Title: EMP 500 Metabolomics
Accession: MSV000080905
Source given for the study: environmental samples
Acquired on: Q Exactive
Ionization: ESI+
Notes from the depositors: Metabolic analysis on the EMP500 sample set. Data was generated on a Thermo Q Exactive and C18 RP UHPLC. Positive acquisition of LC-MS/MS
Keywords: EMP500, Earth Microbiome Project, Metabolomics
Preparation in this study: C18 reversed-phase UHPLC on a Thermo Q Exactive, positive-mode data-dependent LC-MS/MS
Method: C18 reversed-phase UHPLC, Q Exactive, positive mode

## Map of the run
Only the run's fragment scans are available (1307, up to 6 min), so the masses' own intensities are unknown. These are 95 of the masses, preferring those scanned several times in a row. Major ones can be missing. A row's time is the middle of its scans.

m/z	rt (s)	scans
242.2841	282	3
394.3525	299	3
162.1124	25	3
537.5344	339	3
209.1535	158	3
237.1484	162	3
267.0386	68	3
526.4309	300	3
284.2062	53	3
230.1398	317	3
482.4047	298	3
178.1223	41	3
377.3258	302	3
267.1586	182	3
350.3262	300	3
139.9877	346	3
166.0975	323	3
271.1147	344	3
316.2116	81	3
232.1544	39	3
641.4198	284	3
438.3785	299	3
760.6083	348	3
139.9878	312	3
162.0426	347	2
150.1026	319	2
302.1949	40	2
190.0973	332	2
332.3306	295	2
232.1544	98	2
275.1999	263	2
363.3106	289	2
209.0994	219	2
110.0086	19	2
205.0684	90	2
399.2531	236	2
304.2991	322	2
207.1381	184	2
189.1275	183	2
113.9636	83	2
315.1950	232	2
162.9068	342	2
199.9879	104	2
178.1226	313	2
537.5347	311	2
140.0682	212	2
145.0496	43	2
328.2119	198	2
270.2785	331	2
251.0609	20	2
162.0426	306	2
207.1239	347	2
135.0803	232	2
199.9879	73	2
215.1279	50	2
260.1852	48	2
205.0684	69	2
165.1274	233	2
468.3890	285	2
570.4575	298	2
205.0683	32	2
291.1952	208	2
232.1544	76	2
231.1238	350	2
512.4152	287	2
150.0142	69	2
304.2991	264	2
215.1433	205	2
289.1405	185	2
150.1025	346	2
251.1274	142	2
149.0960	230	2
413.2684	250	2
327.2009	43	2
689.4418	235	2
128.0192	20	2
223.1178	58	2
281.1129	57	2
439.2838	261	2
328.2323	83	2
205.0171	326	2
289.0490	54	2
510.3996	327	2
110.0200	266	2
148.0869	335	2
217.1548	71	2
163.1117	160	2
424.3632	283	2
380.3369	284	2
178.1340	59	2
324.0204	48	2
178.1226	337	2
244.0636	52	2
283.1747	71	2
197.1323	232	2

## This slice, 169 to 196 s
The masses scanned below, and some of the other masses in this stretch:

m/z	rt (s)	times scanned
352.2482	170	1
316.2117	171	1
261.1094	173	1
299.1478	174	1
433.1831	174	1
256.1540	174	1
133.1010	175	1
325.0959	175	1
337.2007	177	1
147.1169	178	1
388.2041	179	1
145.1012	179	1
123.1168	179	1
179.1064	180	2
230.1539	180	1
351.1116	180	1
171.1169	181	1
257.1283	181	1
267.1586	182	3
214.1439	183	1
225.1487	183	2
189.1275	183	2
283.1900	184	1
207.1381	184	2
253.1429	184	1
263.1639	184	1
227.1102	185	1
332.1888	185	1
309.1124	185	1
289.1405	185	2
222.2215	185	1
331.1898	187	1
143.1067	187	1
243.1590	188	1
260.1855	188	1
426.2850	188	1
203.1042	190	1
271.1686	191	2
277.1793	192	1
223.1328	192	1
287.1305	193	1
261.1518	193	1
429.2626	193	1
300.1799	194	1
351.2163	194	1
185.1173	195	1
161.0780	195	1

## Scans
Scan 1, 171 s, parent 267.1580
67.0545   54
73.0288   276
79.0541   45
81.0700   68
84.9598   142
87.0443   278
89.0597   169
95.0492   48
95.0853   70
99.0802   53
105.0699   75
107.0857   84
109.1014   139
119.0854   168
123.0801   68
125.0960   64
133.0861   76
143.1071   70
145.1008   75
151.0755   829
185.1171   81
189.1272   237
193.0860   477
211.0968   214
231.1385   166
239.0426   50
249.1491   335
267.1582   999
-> The ion is C15H23O4+. Estimated probability 1.00.
Peak assignments:
- 67.0545 C5H7+
- 73.0288 C3H5O2+
- 79.0541 C6H7+
- 81.0700 C6H9+
- 87.0443 C4H7O2+
- 95.0492 C6H7O+
- 95.0853 C7H11+
- 99.0802 C6H11O+
- 105.0699 C8H9+
- 107.0857 C8H11+
- 109.1014 C8H13+
- 119.0854 C9H11+
- 123.0801 C8H11O+
- 125.0960 C8H13O+
- 143.1071 C8H15O2+
- 145.1008 C11H13+
- 151.0755 C9H11O2+
- 185.1171 C10H17O3+
- 189.1272 C13H17O+
- 193.0860 C11H13O3+
- 211.0968 C11H15O4+
- 231.1385 C15H19O2+
- 249.1491 C15H21O3+
- 267.1582 C15H23O4+ (precursor)

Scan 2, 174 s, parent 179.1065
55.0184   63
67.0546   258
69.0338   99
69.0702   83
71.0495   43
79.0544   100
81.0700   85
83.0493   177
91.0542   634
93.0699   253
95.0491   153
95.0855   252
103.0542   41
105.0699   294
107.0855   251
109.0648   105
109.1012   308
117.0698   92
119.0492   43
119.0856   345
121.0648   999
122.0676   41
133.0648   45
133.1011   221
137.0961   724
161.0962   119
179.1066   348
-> The ion is C11H15O2+. Estimated probability 1.00.
Peak assignments:
- 55.0184 C3H3O+
- 67.0546 C5H7+
- 69.0338 C4H5O+
- 69.0702 C5H9+
- 71.0495 C4H7O+
- 79.0544 C6H7+
- 81.0700 C6H9+
- 83.0493 C5H7O+
- 91.0542 C7H7+
- 93.0699 C7H9+
- 95.0491 C6H7O+
- 95.0855 C7H11+
- 103.0542 C8H7+
- 105.0699 C8H9+
- 107.0855 C8H11+
- 109.0648 C7H9O+
- 109.1012 C8H13+
- 117.0698 C9H9+
- 119.0492 C8H7O+
- 119.0856 C9H11+
- 121.0648 C8H9O+
- 133.0648 C9H9O+
- 133.1011 C10H13+
- 137.0961 C9H13O+
- 161.0962 C11H13O+
- 179.1066 C11H15O2+ (precursor)

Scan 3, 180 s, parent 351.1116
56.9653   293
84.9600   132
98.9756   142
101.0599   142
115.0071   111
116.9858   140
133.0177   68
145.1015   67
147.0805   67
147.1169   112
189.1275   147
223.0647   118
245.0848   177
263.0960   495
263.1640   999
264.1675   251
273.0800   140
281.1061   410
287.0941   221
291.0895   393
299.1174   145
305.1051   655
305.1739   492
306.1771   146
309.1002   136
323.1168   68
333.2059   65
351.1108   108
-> Likely calcium adduct ion: CaC13H26NO5Cl+. Estimated probability 0.53.

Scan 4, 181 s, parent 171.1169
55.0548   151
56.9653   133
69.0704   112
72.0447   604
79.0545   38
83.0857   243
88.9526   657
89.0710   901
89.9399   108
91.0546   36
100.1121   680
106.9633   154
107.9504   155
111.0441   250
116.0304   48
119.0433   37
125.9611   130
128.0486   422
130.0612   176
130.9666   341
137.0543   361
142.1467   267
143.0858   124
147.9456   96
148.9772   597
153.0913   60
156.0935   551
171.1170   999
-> Ion formula probably C13H15+. Some main peaks are unassigned, so the spectrum may be mixed.

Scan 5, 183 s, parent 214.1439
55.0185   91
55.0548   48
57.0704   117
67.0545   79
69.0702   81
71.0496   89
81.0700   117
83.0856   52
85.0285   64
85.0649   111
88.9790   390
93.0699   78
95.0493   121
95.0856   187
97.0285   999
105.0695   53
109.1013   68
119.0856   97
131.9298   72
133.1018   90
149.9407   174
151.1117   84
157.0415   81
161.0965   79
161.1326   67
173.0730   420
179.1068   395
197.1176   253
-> Likely formula C11H16O3 ([M+NH4]+, ion C11H20NO3+). Estimated probability 0.99.
Peak assignments:
- 55.0185 C3H3O+
- 55.0548 C4H7+
- 57.0704 C4H9+
- 67.0545 C5H7+
- 69.0702 C5H9+
- 71.0496 C4H7O+
- 81.0700 C6H9+
- 83.0856 C6H11+
- 85.0285 C4H5O2+
- 85.0649 C5H9O+
- 93.0699 C7H9+
- 95.0493 C6H7O+
- 95.0856 C7H11+
- 97.0285 C5H5O2+
- 105.0695 C8H9+
- 109.1013 C8H13+
- 119.0856 C9H11+
- 133.1018 C10H13+
- 151.1117 C10H15O+
- 161.0965 C11H13O+
- 179.1068 C11H15O2+
- 197.1176 C11H17O3+

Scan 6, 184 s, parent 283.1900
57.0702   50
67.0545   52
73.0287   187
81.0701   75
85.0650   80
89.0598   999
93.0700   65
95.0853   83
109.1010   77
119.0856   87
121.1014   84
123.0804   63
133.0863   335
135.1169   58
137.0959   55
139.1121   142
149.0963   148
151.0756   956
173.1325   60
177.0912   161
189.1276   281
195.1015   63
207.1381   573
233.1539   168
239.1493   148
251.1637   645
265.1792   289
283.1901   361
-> The ion is C16H27O4+. Estimated probability 0.99.
Peak assignments:
- 57.0702 C4H9+
- 67.0545 C5H7+
- 73.0287 C3H5O2+
- 81.0701 C6H9+
- 85.0650 C5H9O+
- 93.0700 C7H9+
- 95.0853 C7H11+
- 109.1010 C8H13+
- 119.0856 C9H11+
- 121.1014 C9H13+
- 123.0804 C8H11O+
- 135.1169 C10H15+
- 137.0959 C9H13O+
- 139.1121 C9H15O+
- 149.0963 C10H13O+
- 151.0756 C9H11O2+
- 173.1325 C13H17+
- 189.1276 C13H17O+
- 195.1015 C11H15O3+
- 207.1381 C13H19O2+
- 233.1539 C15H21O2+
- 251.1637 C15H23O3+
- 265.1792 C16H25O3+
- 283.1901 C16H27O4+ (precursor)

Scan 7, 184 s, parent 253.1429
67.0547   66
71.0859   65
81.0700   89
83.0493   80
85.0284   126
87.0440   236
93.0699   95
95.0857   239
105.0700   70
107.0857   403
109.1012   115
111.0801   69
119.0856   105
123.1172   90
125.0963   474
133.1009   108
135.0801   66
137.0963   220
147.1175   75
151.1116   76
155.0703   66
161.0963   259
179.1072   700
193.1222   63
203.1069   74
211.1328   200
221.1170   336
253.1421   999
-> The ion is C14H21O4+. Estimated probability 1.00.
Peak assignments:
- 67.0547 C5H7+
- 71.0859 C5H11+
- 81.0700 C6H9+
- 83.0493 C5H7O+
- 85.0284 C4H5O2+
- 87.0440 C4H7O2+
- 93.0699 C7H9+
- 95.0857 C7H11+
- 105.0700 C8H9+
- 107.0857 C8H11+
- 109.1012 C8H13+
- 111.0801 C7H11O+
- 119.0856 C9H11+
- 123.1172 C9H15+
- 125.0963 C8H13O+
- 133.1009 C10H13+
- 135.0801 C9H11O+
- 137.0963 C9H13O+
- 147.1175 C11H15+
- 151.1116 C10H15O+
- 155.0703 C8H11O3+
- 161.0963 C11H13O+
- 179.1072 C11H15O2+
- 193.1222 C12H17O2+
- 203.1069 C13H15O2+
- 211.1328 C12H19O3+
- 221.1170 C13H17O3+
- 253.1421 C14H21O4+ (precursor)

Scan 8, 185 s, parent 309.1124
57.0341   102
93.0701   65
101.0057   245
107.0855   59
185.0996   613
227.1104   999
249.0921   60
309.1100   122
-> Ion formula probably C11H21N2O6S+. This spectrum alone may not be enough to confirm it.

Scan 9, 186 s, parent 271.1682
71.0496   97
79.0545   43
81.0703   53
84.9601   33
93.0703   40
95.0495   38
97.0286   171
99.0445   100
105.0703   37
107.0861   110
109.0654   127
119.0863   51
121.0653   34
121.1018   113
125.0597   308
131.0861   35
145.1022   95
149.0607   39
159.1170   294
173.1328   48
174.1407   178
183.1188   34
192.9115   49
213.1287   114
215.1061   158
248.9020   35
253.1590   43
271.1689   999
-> The ion is C18H23O2+. Estimated probability 0.99.
Peak assignments:
- 71.0496 C4H7O+
- 79.0545 C6H7+
- 81.0703 C6H9+
- 93.0703 C7H9+
- 95.0495 C6H7O+
- 97.0286 C5H5O2+
- 99.0445 C5H7O2+
- 105.0703 C8H9+
- 107.0861 C8H11+
- 109.0654 C7H9O+
- 119.0863 C9H11+
- 121.0653 C8H9O+
- 121.1018 C9H13+
- 125.0597 C7H9O2+
- 131.0861 C10H11+
- 145.1022 C11H13+
- 149.0607 C9H9O2+
- 159.1170 C12H15+
- 173.1328 C13H17+
- 174.1407 C13H18+•
- 215.1061 C14H15O2+
- 253.1590 C18H21O+
- 271.1689 C18H23O2+ (precursor)

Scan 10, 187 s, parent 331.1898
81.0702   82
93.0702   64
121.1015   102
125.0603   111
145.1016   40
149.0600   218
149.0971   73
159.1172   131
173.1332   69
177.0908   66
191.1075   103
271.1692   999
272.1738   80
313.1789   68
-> The ion is C20H27O4+. Estimated probability 1.00.
Peak assignments:
- 81.0702 C6H9+
- 93.0702 C7H9+
- 121.1015 C9H13+
- 125.0603 C7H9O2+
- 145.1016 C11H13+
- 149.0600 C9H9O2+
- 149.0971 C10H13O+
- 159.1172 C12H15+
- 173.1332 C13H17+
- 177.0908 C11H13O2+
- 191.1075 C12H15O2+
- 271.1692 C18H23O2+
- 313.1789 C20H25O3+

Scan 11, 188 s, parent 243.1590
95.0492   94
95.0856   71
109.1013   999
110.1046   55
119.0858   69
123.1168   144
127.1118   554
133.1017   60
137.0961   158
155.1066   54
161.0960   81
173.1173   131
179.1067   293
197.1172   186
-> Likely formula C13H22O4 ([M+H]+, ion C13H23O4+). Estimated probability 0.99.
Candidates for C13H22O4 [M+H]+, with the chance of each:
- CCOC(=O)CC12OC(CCC1C)C(C)(C)O2 (0.05)
- ethyl 3-methyl-2-(6-oxoheptyl)oxirane-2-carboxylate, CCOC(=O)C1(CCCCCC(C)=O)OC1C (0.03)
- none of these (0.92)
Peak assignments:
- 95.0492 C6H7O+
- 95.0856 C7H11+
- 109.1013 C8H13+
- 119.0858 C9H11+
- 123.1168 C9H15+
- 127.1118 C8H15O+
- 133.1017 C10H13+
- 137.0961 C9H13O+
- 155.1066 C9H15O2+
- 161.0960 C11H13O+
- 173.1173 C9H17O3+
- 179.1067 C11H15O2+
- 197.1172 C11H17O3+

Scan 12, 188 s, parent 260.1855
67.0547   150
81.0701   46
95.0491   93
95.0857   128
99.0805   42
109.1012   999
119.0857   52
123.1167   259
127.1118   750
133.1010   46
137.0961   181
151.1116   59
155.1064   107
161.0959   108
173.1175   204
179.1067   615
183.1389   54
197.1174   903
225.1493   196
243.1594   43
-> Appears at about the same time as scan 11, and together they fit one molecule, C13H22O4, as [M+H]+ there and [M+NH4]+ here. That would make the ion C13H26NO4+.
Peak assignments:
- 67.0547 C5H7+
- 81.0701 C6H9+
- 95.0491 C6H7O+
- 95.0857 C7H11+
- 99.0805 C6H11O+
- 109.1012 C8H13+
- 119.0857 C9H11+
- 123.1167 C9H15+
- 127.1118 C8H15O+
- 133.1010 C10H13+
- 137.0961 C9H13O+
- 151.1116 C10H15O+
- 155.1064 C9H15O2+
- 161.0959 C11H13O+
- 173.1175 C9H17O3+
- 179.1067 C11H15O2+
- 183.1389 C11H19O2+
- 197.1174 C11H17O3+
- 225.1493 C13H21O3+
- 243.1594 C13H23O4+

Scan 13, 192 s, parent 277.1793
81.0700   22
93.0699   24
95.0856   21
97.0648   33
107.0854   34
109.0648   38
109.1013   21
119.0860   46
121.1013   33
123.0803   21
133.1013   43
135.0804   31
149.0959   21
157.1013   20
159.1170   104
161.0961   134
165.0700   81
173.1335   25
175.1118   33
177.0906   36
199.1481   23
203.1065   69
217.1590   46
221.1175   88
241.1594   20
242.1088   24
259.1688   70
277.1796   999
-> The ion is C17H25O3+. Estimated probability 1.00.
Peak assignments:
- 81.0700 C6H9+
- 93.0699 C7H9+
- 95.0856 C7H11+
- 97.0648 C6H9O+
- 107.0854 C8H11+
- 109.0648 C7H9O+
- 109.1013 C8H13+
- 119.0860 C9H11+
- 121.1013 C9H13+
- 123.0803 C8H11O+
- 133.1013 C10H13+
- 135.0804 C9H11O+
- 149.0959 C10H13O+
- 157.1013 C12H13+
- 159.1170 C12H15+
- 161.0961 C11H13O+
- 173.1335 C13H17+
- 175.1118 C12H15O+
- 177.0906 C11H13O2+
- 199.1481 C15H19+
- 203.1065 C13H15O2+
- 217.1590 C15H21O+
- 221.1175 C13H17O3+
- 241.1594 C17H21O+
- 259.1688 C17H23O2+
- 277.1796 C17H25O3+ (precursor)

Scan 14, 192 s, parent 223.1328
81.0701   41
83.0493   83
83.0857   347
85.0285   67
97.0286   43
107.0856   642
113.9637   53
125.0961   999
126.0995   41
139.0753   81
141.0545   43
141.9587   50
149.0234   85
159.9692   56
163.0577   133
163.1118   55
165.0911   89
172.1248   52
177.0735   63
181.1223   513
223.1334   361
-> The ion is C13H19O3+. Estimated probability 0.99.
Peak assignments:
- 81.0701 C6H9+
- 83.0493 C5H7O+
- 83.0857 C6H11+
- 85.0285 C4H5O2+
- 97.0286 C5H5O2+
- 107.0856 C8H11+
- 125.0961 C8H13O+
- 139.0753 C8H11O2+
- 141.0545 C7H9O3+
- 163.1118 C11H15O+
- 165.0911 C10H13O2+
- 181.1223 C11H17O2+
- 223.1334 C13H19O3+ (precursor)

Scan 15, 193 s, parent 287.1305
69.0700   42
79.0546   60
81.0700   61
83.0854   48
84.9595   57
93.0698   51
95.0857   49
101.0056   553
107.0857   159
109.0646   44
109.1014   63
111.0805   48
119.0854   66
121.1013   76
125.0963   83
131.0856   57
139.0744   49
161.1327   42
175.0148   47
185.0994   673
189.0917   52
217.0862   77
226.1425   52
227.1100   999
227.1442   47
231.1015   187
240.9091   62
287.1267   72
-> Likely formula C14H22O4S ([M+H]+, ion C14H23O4S+). Estimated probability 0.73.
Peak assignments:
- 69.0700 C5H9+
- 79.0546 C6H7+
- 81.0700 C6H9+
- 83.0854 C6H11+
- 93.0698 C7H9+
- 95.0857 C7H11+
- 101.0056 C4H5OS+
- 107.0857 C8H11+
- 109.0646 C7H9O+
- 109.1014 C8H13+
- 111.0805 C7H11O+
- 119.0854 C9H11+
- 121.1013 C9H13+
- 125.0963 C8H13O+
- 131.0856 C10H11+
- 139.0744 C8H11O2+
- 161.1327 C12H17+
- 185.0994 C10H17OS+
- 189.0917 C12H13O2+
- 227.1100 C12H19O2S+

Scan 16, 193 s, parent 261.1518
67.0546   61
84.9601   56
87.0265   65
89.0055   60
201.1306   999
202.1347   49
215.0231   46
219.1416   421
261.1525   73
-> Ion formula probably C13H25O3S+. Estimated probability 0.62.
Peak assignments:
- 67.0546 C5H7+
- 87.0265 C4H7S+
- 89.0055 C3H5OS+
- 201.1306 C11H21OS+
- 219.1416 C11H23O2S+
- 261.1525 C13H25O3S+ (precursor)

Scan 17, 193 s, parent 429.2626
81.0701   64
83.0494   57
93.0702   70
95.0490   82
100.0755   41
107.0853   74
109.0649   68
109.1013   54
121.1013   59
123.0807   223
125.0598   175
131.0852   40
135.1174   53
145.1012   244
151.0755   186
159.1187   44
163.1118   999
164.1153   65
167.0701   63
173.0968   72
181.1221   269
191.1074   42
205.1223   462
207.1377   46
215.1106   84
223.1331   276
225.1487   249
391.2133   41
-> Ion formula probably C26H37O5+. Estimated probability 0.65.
Peak assignments:
- 81.0701 C6H9+
- 83.0494 C5H7O+
- 93.0702 C7H9+
- 95.0490 C6H7O+
- 107.0853 C8H11+
- 109.0649 C7H9O+
- 109.1013 C8H13+
- 121.1013 C9H13+
- 123.0807 C8H11O+
- 125.0598 C7H9O2+
- 131.0852 C10H11+
- 135.1174 C10H15+
- 145.1012 C11H13+
- 151.0755 C9H11O2+
- 163.1118 C11H15O+
- 167.0701 C9H11O3+
- 173.0968 C12H13O+
- 181.1221 C11H17O2+
- 191.1074 C12H15O2+
- 205.1223 C13H17O2+
- 207.1377 C13H19O2+
- 223.1331 C13H19O3+
- 225.1487 C13H21O3+

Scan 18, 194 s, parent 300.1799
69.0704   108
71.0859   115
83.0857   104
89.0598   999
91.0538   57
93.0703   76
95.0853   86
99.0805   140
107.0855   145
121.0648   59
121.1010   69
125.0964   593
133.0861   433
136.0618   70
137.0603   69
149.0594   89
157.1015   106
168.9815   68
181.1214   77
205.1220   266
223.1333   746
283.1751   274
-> Ion formula probably C15H26NO5+. Estimated probability 0.79.
Peak assignments:
- 69.0704 C5H9+
- 71.0859 C5H11+
- 83.0857 C6H11+
- 89.0598 C4H9O2+
- 91.0538 C7H7+
- 93.0703 C7H9+
- 95.0853 C7H11+
- 99.0805 C6H11O+
- 107.0855 C8H11+
- 121.0648 C8H9O+
- 121.1010 C9H13+
- 125.0964 C8H13O+
- 133.0861 C6H13O3+
- 137.0603 C8H9O2+
- 149.0594 C9H9O2+
- 157.1015 C12H13+
- 181.1214 C11H17O2+
- 205.1220 C13H17O2+
- 223.1333 C13H19O3+

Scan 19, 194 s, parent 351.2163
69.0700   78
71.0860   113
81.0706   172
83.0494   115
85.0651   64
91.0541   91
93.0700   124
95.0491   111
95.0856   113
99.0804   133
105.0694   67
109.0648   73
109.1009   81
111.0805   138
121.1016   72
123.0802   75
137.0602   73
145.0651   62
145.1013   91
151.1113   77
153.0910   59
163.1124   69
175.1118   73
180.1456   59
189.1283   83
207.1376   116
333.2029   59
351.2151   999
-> The ion is C20H31O5+. Estimated probability 1.00.
Peak assignments:
- 69.0700 C5H9+
- 71.0860 C5H11+
- 81.0706 C6H9+
- 83.0494 C5H7O+
- 85.0651 C5H9O+
- 91.0541 C7H7+
- 93.0700 C7H9+
- 95.0491 C6H7O+
- 95.0856 C7H11+
- 99.0804 C6H11O+
- 105.0694 C8H9+
- 109.0648 C7H9O+
- 109.1009 C8H13+
- 111.0805 C7H11O+
- 121.1016 C9H13+
- 123.0802 C8H11O+
- 137.0602 C8H9O2+
- 145.0651 C10H9O+
- 145.1013 C11H13+
- 151.1113 C10H15O+
- 153.0910 C9H13O2+
- 163.1124 C11H15O+
- 175.1118 C12H15O+
- 189.1283 C13H17O+
- 207.1376 C13H19O2+
- 351.2151 C20H31O5+ (precursor)

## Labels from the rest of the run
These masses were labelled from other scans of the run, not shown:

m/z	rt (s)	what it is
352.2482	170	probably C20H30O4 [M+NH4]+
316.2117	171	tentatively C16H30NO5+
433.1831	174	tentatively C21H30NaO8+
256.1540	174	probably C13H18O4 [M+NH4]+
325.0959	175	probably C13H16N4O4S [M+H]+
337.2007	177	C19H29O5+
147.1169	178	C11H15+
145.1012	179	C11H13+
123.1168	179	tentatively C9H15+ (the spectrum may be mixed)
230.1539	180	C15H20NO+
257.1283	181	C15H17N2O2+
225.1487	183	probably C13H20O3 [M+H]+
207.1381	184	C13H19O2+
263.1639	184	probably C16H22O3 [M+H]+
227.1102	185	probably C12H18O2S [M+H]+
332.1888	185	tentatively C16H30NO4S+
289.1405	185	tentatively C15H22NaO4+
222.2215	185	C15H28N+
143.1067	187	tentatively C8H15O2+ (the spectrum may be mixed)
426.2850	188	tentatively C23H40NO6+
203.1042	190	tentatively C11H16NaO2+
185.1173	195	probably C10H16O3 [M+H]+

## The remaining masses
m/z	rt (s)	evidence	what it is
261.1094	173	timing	probably [M+Na]+ of the molecule that gives 256.1540 (C13H18O4)
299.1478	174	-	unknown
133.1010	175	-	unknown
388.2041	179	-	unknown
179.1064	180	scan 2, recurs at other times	C11H15O2+ (perhaps background, or a peak's tail)
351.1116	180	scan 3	probably a calcium adduct ion
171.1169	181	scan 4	tentatively C13H15+ (the spectrum may be mixed)
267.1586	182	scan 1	C15H23O4+
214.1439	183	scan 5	probably C11H16O3 [M+NH4]+
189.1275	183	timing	probably [M+H-2H2O]+ of the molecule that gives 225.1487 (C13H20O3)
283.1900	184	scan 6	C16H27O4+
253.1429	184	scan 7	C14H21O4+
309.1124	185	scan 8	tentatively C11H21N2O6S+
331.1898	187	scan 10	C20H27O4+
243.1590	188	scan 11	probably C13H22O4 [M+H]+
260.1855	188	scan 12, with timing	probably [M+NH4]+ of the molecule that gives 243.1590 (C13H22O4)
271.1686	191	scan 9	C18H23O2+
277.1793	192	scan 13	C17H25O3+
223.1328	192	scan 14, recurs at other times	C13H19O3+ (perhaps background, or a peak's tail)
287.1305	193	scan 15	probably C14H22O4S [M+H]+
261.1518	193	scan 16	tentatively C13H25O3S+
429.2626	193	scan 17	tentatively C26H37O5+
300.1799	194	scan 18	tentatively C15H26NO5+
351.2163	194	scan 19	C20H31O5+
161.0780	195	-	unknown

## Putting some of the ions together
- At 174 s, 2 masses probably come from one molecule, C13H18O4: 256.1540 [M+NH4]+ and 261.1094 [M+Na]+.
- At 183 s, 2 masses probably come from one molecule, C13H20O3: 225.1487 [M+H]+ and 189.1275 [M+H-2H2O]+.
- At 188 s, 2 masses probably come from one molecule, C13H22O4: 243.1590 [M+H]+ and 260.1855 [M+NH4]+.